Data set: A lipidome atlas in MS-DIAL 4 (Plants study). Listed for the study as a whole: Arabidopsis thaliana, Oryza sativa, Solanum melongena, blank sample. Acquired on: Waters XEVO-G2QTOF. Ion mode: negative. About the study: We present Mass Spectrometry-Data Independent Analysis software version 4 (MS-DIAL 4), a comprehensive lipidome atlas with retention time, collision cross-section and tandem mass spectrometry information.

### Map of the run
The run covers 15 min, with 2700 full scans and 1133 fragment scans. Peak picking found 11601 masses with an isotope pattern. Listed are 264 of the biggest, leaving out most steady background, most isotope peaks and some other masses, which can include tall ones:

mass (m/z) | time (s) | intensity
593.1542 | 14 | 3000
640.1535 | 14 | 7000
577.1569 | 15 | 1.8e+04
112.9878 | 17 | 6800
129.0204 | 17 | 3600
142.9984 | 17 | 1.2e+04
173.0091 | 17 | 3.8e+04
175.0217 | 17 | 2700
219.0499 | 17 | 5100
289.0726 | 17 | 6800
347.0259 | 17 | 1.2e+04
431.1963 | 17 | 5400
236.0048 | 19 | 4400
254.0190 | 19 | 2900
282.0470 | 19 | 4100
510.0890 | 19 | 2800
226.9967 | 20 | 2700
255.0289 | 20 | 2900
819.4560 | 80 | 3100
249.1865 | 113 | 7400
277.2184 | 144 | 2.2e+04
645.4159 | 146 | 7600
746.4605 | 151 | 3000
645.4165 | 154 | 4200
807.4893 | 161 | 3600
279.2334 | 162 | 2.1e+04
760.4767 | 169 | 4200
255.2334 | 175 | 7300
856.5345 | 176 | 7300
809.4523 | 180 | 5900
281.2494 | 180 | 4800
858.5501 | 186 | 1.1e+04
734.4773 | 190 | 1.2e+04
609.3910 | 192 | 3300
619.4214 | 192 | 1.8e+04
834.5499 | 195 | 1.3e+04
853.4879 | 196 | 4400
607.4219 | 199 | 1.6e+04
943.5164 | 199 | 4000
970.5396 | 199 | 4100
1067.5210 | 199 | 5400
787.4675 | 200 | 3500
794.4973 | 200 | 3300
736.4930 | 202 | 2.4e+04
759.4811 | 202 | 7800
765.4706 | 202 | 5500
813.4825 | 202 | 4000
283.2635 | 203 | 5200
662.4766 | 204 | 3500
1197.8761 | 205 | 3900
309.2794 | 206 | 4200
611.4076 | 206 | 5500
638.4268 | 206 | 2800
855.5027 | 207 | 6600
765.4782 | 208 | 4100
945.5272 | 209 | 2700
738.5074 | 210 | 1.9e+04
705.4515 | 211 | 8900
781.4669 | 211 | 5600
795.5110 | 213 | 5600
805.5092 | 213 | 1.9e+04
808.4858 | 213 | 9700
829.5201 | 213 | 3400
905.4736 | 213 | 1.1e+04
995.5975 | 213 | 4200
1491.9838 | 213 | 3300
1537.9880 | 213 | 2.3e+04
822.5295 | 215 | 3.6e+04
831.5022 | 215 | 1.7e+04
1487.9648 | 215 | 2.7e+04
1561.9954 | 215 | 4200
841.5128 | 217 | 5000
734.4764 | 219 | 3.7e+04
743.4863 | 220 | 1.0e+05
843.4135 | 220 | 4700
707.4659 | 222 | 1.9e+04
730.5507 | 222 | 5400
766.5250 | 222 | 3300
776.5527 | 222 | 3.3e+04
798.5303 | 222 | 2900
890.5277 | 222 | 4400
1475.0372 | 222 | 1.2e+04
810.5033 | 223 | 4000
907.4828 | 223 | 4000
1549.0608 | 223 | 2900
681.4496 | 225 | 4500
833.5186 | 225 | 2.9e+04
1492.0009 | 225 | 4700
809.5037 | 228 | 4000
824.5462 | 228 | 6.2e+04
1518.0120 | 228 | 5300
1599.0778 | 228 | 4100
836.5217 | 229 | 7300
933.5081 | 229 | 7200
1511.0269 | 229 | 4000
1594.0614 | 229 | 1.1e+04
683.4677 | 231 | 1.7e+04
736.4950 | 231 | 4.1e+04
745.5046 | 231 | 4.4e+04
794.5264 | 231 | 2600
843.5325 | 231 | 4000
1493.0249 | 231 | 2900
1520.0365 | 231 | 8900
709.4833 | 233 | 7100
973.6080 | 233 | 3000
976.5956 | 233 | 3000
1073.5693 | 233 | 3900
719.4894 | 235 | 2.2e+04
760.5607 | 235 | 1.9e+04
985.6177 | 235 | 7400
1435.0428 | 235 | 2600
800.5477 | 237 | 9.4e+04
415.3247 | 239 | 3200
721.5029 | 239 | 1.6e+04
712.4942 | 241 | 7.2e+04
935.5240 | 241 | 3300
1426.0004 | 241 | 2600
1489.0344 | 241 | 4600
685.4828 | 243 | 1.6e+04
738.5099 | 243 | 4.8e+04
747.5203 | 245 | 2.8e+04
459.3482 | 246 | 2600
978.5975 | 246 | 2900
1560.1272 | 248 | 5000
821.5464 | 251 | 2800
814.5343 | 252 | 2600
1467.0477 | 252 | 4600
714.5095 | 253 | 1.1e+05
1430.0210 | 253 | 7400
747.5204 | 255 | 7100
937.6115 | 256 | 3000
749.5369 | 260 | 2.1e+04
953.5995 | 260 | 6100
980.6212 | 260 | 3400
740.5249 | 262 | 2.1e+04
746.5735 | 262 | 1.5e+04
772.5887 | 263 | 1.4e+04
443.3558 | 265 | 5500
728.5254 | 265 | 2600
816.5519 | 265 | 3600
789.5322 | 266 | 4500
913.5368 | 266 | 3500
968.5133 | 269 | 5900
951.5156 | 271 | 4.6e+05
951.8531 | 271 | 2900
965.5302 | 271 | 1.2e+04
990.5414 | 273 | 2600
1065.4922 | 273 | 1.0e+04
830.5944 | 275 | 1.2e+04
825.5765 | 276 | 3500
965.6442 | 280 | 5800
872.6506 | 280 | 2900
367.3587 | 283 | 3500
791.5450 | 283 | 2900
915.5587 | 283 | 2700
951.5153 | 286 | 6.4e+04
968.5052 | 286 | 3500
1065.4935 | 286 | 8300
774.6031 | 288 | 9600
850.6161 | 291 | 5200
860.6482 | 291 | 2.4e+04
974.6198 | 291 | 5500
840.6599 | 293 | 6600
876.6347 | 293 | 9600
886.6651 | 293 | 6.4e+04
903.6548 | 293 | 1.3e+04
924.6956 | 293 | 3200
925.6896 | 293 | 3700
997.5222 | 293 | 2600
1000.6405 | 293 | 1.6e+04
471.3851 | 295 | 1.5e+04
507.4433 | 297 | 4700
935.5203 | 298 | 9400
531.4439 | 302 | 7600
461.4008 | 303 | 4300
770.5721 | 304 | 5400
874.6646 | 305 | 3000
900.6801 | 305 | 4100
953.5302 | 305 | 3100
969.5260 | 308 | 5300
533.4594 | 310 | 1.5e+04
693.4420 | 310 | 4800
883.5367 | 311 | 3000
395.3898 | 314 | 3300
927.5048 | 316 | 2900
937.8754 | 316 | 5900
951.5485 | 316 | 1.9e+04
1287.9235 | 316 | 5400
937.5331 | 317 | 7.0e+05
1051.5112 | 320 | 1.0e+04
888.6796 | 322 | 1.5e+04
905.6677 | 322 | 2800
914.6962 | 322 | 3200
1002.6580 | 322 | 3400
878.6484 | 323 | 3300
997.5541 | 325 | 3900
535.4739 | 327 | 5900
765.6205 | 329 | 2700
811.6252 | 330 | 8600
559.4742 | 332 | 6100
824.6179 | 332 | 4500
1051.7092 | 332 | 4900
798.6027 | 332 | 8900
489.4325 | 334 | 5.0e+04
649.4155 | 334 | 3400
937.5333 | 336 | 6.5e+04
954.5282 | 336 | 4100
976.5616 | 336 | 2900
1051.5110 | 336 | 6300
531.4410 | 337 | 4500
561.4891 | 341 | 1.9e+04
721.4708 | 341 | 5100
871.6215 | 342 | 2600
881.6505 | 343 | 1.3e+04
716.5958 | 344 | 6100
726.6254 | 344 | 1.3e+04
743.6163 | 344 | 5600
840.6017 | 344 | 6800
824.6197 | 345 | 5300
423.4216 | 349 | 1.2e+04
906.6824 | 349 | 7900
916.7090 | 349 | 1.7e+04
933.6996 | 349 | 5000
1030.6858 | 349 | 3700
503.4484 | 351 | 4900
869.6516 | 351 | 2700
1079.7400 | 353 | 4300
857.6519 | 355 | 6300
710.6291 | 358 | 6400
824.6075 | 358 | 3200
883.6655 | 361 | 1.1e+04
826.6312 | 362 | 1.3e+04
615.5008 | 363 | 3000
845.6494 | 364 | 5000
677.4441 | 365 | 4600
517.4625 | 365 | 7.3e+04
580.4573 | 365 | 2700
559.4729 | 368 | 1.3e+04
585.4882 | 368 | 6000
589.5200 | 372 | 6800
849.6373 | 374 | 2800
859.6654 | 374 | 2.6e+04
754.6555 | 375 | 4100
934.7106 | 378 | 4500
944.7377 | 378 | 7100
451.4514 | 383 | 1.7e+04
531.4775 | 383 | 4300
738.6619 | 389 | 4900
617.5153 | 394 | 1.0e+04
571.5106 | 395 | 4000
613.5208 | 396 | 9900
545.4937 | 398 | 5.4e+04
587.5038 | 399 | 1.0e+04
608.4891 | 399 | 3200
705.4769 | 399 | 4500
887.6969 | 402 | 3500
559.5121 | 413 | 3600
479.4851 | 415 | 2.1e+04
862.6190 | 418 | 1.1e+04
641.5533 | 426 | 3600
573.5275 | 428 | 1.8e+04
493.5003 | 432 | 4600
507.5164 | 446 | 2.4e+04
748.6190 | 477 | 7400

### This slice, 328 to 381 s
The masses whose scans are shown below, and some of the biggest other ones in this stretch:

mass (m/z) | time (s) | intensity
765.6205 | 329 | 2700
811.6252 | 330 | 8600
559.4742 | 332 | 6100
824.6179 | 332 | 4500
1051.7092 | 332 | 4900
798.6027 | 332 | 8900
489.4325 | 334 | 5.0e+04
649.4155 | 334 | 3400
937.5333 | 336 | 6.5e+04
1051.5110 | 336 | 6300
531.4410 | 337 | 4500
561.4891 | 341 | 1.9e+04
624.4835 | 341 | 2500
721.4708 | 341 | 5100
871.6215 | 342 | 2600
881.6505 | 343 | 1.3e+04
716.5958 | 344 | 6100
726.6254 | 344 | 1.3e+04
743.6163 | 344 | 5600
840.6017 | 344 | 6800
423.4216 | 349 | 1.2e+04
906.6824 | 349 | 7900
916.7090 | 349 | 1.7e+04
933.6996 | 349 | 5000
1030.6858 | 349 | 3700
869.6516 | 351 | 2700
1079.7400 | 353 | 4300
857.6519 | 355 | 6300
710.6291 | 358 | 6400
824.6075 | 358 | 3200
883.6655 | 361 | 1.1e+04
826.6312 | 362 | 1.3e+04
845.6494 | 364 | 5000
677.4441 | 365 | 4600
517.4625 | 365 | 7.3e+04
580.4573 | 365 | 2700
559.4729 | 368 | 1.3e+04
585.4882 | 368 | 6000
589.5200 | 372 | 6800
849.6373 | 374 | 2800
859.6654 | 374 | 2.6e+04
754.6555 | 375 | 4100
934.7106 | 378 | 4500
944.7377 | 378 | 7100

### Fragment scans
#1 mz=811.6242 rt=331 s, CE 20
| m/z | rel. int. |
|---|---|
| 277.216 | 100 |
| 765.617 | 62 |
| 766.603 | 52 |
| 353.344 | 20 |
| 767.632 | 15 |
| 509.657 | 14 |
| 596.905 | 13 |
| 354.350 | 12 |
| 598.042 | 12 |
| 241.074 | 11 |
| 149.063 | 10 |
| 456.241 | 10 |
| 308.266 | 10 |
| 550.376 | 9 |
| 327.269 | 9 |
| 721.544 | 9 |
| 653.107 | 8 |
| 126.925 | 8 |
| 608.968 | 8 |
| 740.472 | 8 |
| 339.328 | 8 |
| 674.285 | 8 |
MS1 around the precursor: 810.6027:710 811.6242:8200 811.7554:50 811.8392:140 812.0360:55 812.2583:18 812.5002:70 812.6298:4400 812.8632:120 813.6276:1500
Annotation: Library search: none. Formula: undetermined. Losses from the precursor: CO2 to 767.632, CH3NO to 766.603, CH2O2 to 765.617.

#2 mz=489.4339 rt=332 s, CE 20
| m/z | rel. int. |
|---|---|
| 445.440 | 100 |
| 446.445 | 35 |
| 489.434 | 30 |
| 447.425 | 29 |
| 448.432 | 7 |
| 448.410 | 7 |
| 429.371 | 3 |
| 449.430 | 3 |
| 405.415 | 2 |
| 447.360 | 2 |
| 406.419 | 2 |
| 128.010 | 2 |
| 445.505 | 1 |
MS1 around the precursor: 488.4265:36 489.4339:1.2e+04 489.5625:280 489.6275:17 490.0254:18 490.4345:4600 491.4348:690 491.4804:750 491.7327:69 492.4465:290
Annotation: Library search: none. Formula: undetermined. Losses from the precursor: C2H2O to 447.425, CO2 to 445.440.

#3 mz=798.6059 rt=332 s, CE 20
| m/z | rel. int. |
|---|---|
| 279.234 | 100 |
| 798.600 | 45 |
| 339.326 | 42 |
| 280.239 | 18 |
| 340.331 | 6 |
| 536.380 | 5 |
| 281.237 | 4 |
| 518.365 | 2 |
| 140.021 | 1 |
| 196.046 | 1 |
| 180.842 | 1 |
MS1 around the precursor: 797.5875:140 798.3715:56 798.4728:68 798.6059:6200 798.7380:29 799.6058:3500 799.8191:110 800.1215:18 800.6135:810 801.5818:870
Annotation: C45H85NO8P-; most likely C45H86NO8P as [M-H]-. No structure assigned. Likely class: Glycerophospholipids.
Annotated peaks:
  279.234 C18H31O2-
  339.326 C22H43O2-
  798.600 C45H85NO8P- precursor

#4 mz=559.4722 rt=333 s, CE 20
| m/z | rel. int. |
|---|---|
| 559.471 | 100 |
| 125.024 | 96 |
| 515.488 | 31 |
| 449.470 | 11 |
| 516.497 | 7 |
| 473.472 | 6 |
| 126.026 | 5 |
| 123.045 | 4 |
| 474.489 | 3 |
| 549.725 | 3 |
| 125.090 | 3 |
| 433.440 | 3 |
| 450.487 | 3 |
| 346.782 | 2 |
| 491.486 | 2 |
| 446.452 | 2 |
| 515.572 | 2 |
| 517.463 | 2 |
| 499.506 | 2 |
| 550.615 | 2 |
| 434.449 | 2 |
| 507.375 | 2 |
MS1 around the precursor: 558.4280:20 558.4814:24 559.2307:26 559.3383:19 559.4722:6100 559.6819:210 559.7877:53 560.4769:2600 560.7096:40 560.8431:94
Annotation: C36H63O4-; most likely C36H64O4 as [M-H]-. No structure assigned.
Annotated peaks:
  125.024 C6H5O3-
  473.472 C33H61O- (C3H2O3 lost)
  559.471 C36H63O4- precursor
Structure candidates for C36H64O4 [M-H]-, most likely first:
  CCCCCCCCCCCCCCCCCCCCCCCCCCCCCC(=O)c1c(O)cc(O)cc1O (in silico), p=12%
  not listed, p=88%

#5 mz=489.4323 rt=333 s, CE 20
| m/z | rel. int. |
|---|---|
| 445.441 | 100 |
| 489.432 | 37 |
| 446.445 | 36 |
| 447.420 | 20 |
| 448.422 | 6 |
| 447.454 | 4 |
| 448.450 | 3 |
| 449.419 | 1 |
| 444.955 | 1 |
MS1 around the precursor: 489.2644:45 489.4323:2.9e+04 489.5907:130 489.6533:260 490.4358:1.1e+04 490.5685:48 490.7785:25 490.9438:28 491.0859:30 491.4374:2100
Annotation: C32H57O3-; most likely C32H58O3 as [M-H]-. No structure assigned. Likely class: Pyrans.
Annotated peaks:
  445.441 C31H57O- (CO2 lost)
  447.420 C30H55O2- (C2H2O lost)
  489.432 C32H57O3- precursor
Structure candidates for C32H58O3 [M-H]-, most likely first:
  CCCCCCCCCCCCCCCCCCCCCCCCCCCc1cc(O)cc(=O)o1 (in silico), p=15%
  isotenuifolide, C=C1OC(=O)C(=CCCCCCCCCCCCCCCCCCCCCCCCCCC)C1O, p=3%
  not listed, p=82%

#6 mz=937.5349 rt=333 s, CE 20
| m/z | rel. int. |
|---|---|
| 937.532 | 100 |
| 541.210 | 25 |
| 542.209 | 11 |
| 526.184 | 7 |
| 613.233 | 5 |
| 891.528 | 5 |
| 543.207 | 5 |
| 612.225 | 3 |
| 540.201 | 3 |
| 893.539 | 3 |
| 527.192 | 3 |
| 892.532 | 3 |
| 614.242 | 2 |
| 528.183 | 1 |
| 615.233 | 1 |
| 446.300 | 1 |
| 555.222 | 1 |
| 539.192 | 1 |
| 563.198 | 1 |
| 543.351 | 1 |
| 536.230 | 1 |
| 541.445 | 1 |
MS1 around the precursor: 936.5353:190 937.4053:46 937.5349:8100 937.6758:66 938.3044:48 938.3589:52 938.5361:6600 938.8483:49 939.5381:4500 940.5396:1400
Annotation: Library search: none. Formula: undetermined. Losses from the precursor: CO2 to 893.539, CH2O2 to 891.528.

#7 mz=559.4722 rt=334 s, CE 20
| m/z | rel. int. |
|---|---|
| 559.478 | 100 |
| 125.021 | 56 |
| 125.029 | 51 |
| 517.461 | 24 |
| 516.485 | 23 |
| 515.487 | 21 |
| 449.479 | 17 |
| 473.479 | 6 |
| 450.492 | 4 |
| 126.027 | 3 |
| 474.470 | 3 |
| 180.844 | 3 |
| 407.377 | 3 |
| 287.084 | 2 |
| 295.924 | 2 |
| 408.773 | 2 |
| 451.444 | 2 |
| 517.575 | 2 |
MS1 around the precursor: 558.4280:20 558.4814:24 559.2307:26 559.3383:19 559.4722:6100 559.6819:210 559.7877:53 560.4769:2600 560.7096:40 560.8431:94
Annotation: The ion is C36H63O4-. This scan alone may not settle the call. Much of the strong signal is not assigned to this ion.

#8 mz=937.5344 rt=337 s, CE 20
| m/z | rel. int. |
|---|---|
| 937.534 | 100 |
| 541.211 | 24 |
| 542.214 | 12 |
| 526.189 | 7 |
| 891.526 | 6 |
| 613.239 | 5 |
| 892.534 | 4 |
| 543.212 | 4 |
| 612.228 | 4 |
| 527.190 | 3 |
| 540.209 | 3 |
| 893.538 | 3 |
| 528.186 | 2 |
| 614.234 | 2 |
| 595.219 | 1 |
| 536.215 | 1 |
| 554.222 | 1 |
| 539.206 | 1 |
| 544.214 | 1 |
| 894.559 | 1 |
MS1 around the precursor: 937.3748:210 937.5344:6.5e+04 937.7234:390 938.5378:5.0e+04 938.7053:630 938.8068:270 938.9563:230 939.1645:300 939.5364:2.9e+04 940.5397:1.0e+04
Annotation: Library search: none. Formula: undetermined. Losses from the precursor: CO2 to 893.538, CH2O2 to 891.526.

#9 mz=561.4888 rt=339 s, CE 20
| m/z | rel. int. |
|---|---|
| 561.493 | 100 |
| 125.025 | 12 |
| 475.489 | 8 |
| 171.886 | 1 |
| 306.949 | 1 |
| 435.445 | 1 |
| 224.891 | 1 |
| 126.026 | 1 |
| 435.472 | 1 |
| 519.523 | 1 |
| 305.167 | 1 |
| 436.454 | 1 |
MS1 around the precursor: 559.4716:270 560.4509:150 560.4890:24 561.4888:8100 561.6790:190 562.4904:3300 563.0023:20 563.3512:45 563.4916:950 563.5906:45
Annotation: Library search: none. Formula: undetermined. Losses from the precursor: C3H2O3 to 475.489.

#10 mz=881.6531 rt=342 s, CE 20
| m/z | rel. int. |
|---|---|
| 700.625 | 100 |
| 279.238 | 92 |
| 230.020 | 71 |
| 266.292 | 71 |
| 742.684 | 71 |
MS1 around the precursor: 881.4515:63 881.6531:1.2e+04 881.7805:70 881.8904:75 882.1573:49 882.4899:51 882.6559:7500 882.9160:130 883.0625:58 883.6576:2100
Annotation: Tentative composition C54H89O9-.

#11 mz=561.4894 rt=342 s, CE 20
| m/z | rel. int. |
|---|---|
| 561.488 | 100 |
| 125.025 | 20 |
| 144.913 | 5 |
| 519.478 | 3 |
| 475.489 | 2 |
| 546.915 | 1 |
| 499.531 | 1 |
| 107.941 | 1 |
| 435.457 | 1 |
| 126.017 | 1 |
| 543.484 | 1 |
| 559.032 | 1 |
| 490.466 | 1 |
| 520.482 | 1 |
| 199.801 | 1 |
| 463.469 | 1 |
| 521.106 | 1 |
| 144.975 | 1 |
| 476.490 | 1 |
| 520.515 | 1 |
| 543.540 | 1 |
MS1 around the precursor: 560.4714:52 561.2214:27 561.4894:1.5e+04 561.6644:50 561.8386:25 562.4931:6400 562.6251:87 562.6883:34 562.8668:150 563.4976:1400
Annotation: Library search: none. Formula: undetermined. Losses from the precursor: C2H2O to 519.478, C3H2O3 to 475.489.

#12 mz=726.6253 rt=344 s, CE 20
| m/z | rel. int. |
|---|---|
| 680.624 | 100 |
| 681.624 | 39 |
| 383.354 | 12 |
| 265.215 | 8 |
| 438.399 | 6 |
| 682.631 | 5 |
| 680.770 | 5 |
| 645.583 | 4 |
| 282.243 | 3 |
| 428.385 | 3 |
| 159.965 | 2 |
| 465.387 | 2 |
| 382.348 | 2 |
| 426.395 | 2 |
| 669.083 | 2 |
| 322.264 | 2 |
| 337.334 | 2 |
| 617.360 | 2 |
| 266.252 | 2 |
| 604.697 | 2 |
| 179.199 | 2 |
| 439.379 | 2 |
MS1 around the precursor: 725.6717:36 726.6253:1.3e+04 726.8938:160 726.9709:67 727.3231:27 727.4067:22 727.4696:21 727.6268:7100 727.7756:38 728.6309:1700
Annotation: The ion is C43H84NO7-. Likely class: Sphingolipids.
Annotated peaks:
  265.215 C17H29O2-
  383.354 C24H47O3-
  680.624 C42H82NO5- (CH2O2 lost)

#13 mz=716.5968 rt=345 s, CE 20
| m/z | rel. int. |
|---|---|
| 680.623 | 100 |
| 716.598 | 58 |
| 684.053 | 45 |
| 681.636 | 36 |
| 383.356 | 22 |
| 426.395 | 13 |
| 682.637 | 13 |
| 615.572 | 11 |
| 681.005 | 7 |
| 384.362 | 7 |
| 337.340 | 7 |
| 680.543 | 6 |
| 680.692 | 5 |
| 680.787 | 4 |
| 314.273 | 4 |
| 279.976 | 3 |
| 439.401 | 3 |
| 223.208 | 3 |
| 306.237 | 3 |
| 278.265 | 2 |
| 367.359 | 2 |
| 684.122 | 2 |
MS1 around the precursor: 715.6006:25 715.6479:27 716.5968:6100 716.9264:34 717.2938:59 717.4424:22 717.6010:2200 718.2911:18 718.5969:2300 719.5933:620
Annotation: Comes out with scan 12, and together they fit one molecule, C42H83NO5, as [M+HCOO]- there and [M+Cl]- here. So this ion is probably C42H83ClNO5-.
Annotated peaks:
  384.362 C27H46N-
  426.395 C26H52NO3-
  615.572 C41H75O3-
  680.623 C42H82NO5- (HCl lost)
  716.598 C42H83ClNO5- precursor

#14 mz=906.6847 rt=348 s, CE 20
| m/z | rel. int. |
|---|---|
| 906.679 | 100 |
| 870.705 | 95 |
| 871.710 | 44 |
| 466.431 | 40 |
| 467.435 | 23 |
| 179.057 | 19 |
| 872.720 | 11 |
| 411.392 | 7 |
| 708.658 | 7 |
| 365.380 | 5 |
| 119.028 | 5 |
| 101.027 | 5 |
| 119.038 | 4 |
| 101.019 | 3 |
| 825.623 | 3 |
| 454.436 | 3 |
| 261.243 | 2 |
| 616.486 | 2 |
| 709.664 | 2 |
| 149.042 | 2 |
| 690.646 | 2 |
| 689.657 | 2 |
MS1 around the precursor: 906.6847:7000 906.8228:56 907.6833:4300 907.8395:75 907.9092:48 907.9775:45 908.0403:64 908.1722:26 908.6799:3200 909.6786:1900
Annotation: A weak lead: HexCer 44:1;O4, C50H97NO10, [M+Cl]-. This scan alone may not settle the call.
Annotated peaks:
  119.028 C5H8ClO-
  179.057 C6H11O6-
  365.380 C25H49O-
  870.705 C50H96NO10- (HCl lost)
  906.679 C50H97ClNO10- precursor

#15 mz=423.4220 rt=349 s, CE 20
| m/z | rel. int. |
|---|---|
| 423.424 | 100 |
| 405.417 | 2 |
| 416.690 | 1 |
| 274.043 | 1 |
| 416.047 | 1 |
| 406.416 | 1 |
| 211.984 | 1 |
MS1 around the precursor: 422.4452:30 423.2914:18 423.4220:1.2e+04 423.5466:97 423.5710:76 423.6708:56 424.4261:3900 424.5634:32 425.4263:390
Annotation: Tentative composition C28H55O2-.

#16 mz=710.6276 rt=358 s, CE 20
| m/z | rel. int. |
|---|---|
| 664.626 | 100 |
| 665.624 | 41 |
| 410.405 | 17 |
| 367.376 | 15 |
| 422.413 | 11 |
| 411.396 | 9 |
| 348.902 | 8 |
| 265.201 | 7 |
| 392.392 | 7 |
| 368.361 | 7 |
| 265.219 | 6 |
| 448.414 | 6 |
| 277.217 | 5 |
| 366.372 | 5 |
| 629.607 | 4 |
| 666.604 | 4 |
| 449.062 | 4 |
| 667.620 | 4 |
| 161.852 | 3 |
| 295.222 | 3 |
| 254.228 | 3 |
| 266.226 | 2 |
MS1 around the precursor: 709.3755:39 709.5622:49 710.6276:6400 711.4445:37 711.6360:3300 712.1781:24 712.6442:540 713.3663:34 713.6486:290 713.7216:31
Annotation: A weak lead: Cer 42:1;O3, C42H83NO4, [M+HCOO]-.
Annotated peaks:
  265.201 C13H29O5-
  265.219 C17H29O2-
  277.217 C18H29O2-
  366.372 C24H48NO-
  392.392 C26H50NO-
  448.414 C29H54NO2-
  629.607 C39H81O5- (C4H3NO lost)
  664.626 C42H82NO4- (CH2O2 lost)
  666.604 C41H80NO5- (C2H4O lost)

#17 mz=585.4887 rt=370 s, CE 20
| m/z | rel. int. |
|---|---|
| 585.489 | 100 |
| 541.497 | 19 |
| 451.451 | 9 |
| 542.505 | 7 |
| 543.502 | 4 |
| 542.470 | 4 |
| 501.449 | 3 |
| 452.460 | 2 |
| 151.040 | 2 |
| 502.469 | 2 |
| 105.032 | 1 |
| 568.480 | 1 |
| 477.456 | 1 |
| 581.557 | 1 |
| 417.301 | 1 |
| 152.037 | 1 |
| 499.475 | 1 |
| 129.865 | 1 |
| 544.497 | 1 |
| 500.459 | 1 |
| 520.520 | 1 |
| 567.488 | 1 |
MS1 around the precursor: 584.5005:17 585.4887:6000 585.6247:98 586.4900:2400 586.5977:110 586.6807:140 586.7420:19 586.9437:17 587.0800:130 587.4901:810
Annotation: Tentative composition C38H65O4-.
Annotated peaks:
  151.040 C8H7O3-
  417.301 C26H41O4-
  451.451 C30H59O2-
  501.449 C37H57-
  541.497 C37H65O2- (CO2 lost)
  585.489 C38H65O4- precursor

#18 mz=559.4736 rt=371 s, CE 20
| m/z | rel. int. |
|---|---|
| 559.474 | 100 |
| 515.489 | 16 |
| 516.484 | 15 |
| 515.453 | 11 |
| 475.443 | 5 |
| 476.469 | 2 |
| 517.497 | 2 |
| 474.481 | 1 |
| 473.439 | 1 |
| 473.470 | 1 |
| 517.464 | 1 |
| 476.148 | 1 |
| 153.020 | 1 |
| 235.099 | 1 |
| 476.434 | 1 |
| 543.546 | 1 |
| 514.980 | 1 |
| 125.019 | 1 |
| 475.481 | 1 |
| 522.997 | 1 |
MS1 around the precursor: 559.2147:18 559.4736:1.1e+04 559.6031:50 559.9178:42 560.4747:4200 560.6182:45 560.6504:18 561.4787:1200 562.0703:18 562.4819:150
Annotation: The ion is C36H63O4-. This scan alone may not settle the call.

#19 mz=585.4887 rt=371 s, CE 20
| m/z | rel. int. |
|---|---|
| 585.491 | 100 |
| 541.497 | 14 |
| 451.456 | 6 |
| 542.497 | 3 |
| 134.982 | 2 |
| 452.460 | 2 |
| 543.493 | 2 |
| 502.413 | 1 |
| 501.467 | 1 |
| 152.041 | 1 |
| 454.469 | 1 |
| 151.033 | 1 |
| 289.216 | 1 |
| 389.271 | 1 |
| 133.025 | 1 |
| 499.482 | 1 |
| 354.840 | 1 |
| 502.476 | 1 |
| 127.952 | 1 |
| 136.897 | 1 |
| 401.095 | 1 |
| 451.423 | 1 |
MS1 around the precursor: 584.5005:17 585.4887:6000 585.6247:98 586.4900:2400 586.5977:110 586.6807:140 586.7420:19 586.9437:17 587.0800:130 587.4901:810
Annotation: Tentative composition C38H65O4-.
Annotated peaks:
  289.216 C19H29O2-
  389.271 C24H37O4-
  451.456 C30H59O2-
  501.467 C34H61O2- (C4H4O2 lost)
  541.497 C37H65O2- (CO2 lost)
  585.491 C38H65O4- precursor
Structure candidates for C38H66O4 [M-H]-, most likely first:
  3,4,5-tris(8-methylnonyl)phthalic acid, CC(C)CCCCCCCc1cc(C(=O)O)c(C(=O)O)c(CCCCCCCC(C)C)c1CCCCCCCC(C)C, p=13%
  4-decyl-5-dodecyl-3-octylphthalic acid, CCCCCCCCCCCCc1cc(C(=O)O)c(C(=O)O)c(CCCCCCCC)c1CCCCCCCCCC, p=5%
  not listed, p=82%

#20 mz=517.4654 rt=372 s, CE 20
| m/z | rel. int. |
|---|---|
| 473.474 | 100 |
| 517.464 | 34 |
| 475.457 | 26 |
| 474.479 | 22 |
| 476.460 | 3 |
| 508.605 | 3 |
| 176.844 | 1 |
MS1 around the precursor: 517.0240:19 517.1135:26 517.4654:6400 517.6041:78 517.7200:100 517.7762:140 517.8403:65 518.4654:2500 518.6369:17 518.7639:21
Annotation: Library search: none. Candidate ion formulas, none certain: C34H61O3- 0.43. Losses from the precursor: CO2 to 473.474.

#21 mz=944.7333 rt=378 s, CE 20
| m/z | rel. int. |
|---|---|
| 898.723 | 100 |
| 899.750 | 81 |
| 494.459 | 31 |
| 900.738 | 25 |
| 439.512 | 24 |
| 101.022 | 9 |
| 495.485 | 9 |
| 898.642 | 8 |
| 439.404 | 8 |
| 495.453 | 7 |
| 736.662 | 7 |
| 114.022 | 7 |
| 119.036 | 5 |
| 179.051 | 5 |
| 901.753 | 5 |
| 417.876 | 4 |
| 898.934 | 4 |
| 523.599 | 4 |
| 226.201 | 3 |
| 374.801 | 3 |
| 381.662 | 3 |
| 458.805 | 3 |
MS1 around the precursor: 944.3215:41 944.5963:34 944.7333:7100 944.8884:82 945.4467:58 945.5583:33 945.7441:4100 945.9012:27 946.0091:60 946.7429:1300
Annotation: Tentative composition C53H103NO10P-.
Annotated peaks:
  119.036 C4H7O4-
  179.051 C13H7O-
  494.459 C31H60NO3-
  495.453 C35H59O-
  736.662 C42H91NO6P-
  898.723 C52H101NO8P- (CH2O2 lost)
  900.738 C52H103NO8P- (CO2 lost)

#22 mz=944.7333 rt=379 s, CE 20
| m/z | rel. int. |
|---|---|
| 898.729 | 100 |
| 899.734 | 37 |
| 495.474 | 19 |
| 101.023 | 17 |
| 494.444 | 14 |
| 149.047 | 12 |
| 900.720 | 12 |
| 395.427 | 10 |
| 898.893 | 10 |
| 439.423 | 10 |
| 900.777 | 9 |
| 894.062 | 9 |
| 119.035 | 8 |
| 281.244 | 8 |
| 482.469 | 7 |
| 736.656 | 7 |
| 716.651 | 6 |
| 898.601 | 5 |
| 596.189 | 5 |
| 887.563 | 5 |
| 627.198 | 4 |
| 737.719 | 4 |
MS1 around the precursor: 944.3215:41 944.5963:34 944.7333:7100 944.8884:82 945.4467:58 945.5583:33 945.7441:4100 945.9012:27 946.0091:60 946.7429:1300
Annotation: Tentative composition C53H103NO10P-.
Annotated peaks:
  119.035 C4H7O4-
  395.427 C27H55O-
  736.656 C42H91NO6P-
  737.719 C51H93O2-
  898.729 C52H101NO8P- (CH2O2 lost)

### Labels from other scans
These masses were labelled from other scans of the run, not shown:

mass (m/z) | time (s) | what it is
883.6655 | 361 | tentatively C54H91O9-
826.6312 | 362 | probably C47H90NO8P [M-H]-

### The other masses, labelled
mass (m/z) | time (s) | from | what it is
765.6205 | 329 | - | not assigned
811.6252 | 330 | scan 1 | not assigned
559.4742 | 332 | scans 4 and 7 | probably C36H64O4 [M-H]-
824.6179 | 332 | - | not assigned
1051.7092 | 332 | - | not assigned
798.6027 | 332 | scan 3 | probably C45H86NO8P [M-H]-
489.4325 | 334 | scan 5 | probably C32H58O3 [M-H]-
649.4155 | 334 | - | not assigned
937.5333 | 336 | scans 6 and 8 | not assigned
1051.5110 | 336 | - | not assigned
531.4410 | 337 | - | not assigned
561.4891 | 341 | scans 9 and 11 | not assigned
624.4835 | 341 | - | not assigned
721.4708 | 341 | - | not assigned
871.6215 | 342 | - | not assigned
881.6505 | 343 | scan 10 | tentatively C54H89O9-
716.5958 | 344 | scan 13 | probably C42H83NO5 [M+Cl]-
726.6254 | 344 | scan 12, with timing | probably [M+HCOO]- of the molecule that gives 716.5958 (C42H83NO5)
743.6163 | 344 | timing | probably [M+NO3]- of the molecule that gives 716.5958 (C42H83NO5)
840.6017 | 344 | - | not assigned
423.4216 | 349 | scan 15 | tentatively C28H55O2-
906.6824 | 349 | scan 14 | tentatively HexCer 44:1;O4, C50H97NO10 [M+Cl]-
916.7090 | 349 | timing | probably [M+HCOO]- of the molecule that gives 906.6824 (tentatively HexCer 44:1;O4)
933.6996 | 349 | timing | probably [M+NO3]- of the molecule that gives 906.6824 (tentatively HexCer 44:1;O4)
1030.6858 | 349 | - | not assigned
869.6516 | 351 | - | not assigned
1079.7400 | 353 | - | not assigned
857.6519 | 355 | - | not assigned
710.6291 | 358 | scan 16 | tentatively Cer 42:1;O3, C42H83NO4 [M+HCOO]-
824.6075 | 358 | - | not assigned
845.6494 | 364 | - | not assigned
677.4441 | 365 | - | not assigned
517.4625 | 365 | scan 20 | not assigned
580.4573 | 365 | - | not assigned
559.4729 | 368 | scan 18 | probably C36H63O4-
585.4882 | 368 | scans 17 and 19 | tentatively C38H65O4-
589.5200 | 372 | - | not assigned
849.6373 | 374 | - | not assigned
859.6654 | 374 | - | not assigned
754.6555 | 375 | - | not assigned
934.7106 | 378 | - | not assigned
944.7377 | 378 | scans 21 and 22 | tentatively C53H103NO10P-

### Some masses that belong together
- At 344 s, 3 masses probably come from one molecule, C42H83NO5: 716.5958 [M+Cl]-, 726.6254 [M+HCOO]- and 743.6163 [M+NO3]-.
- At 349 s, 3 masses probably come from one molecule, tentatively HexCer 44:1;O4 (C50H97NO10): 906.6824 [M+Cl]-, 916.7090 [M+HCOO]- and 933.6996 [M+NO3]-.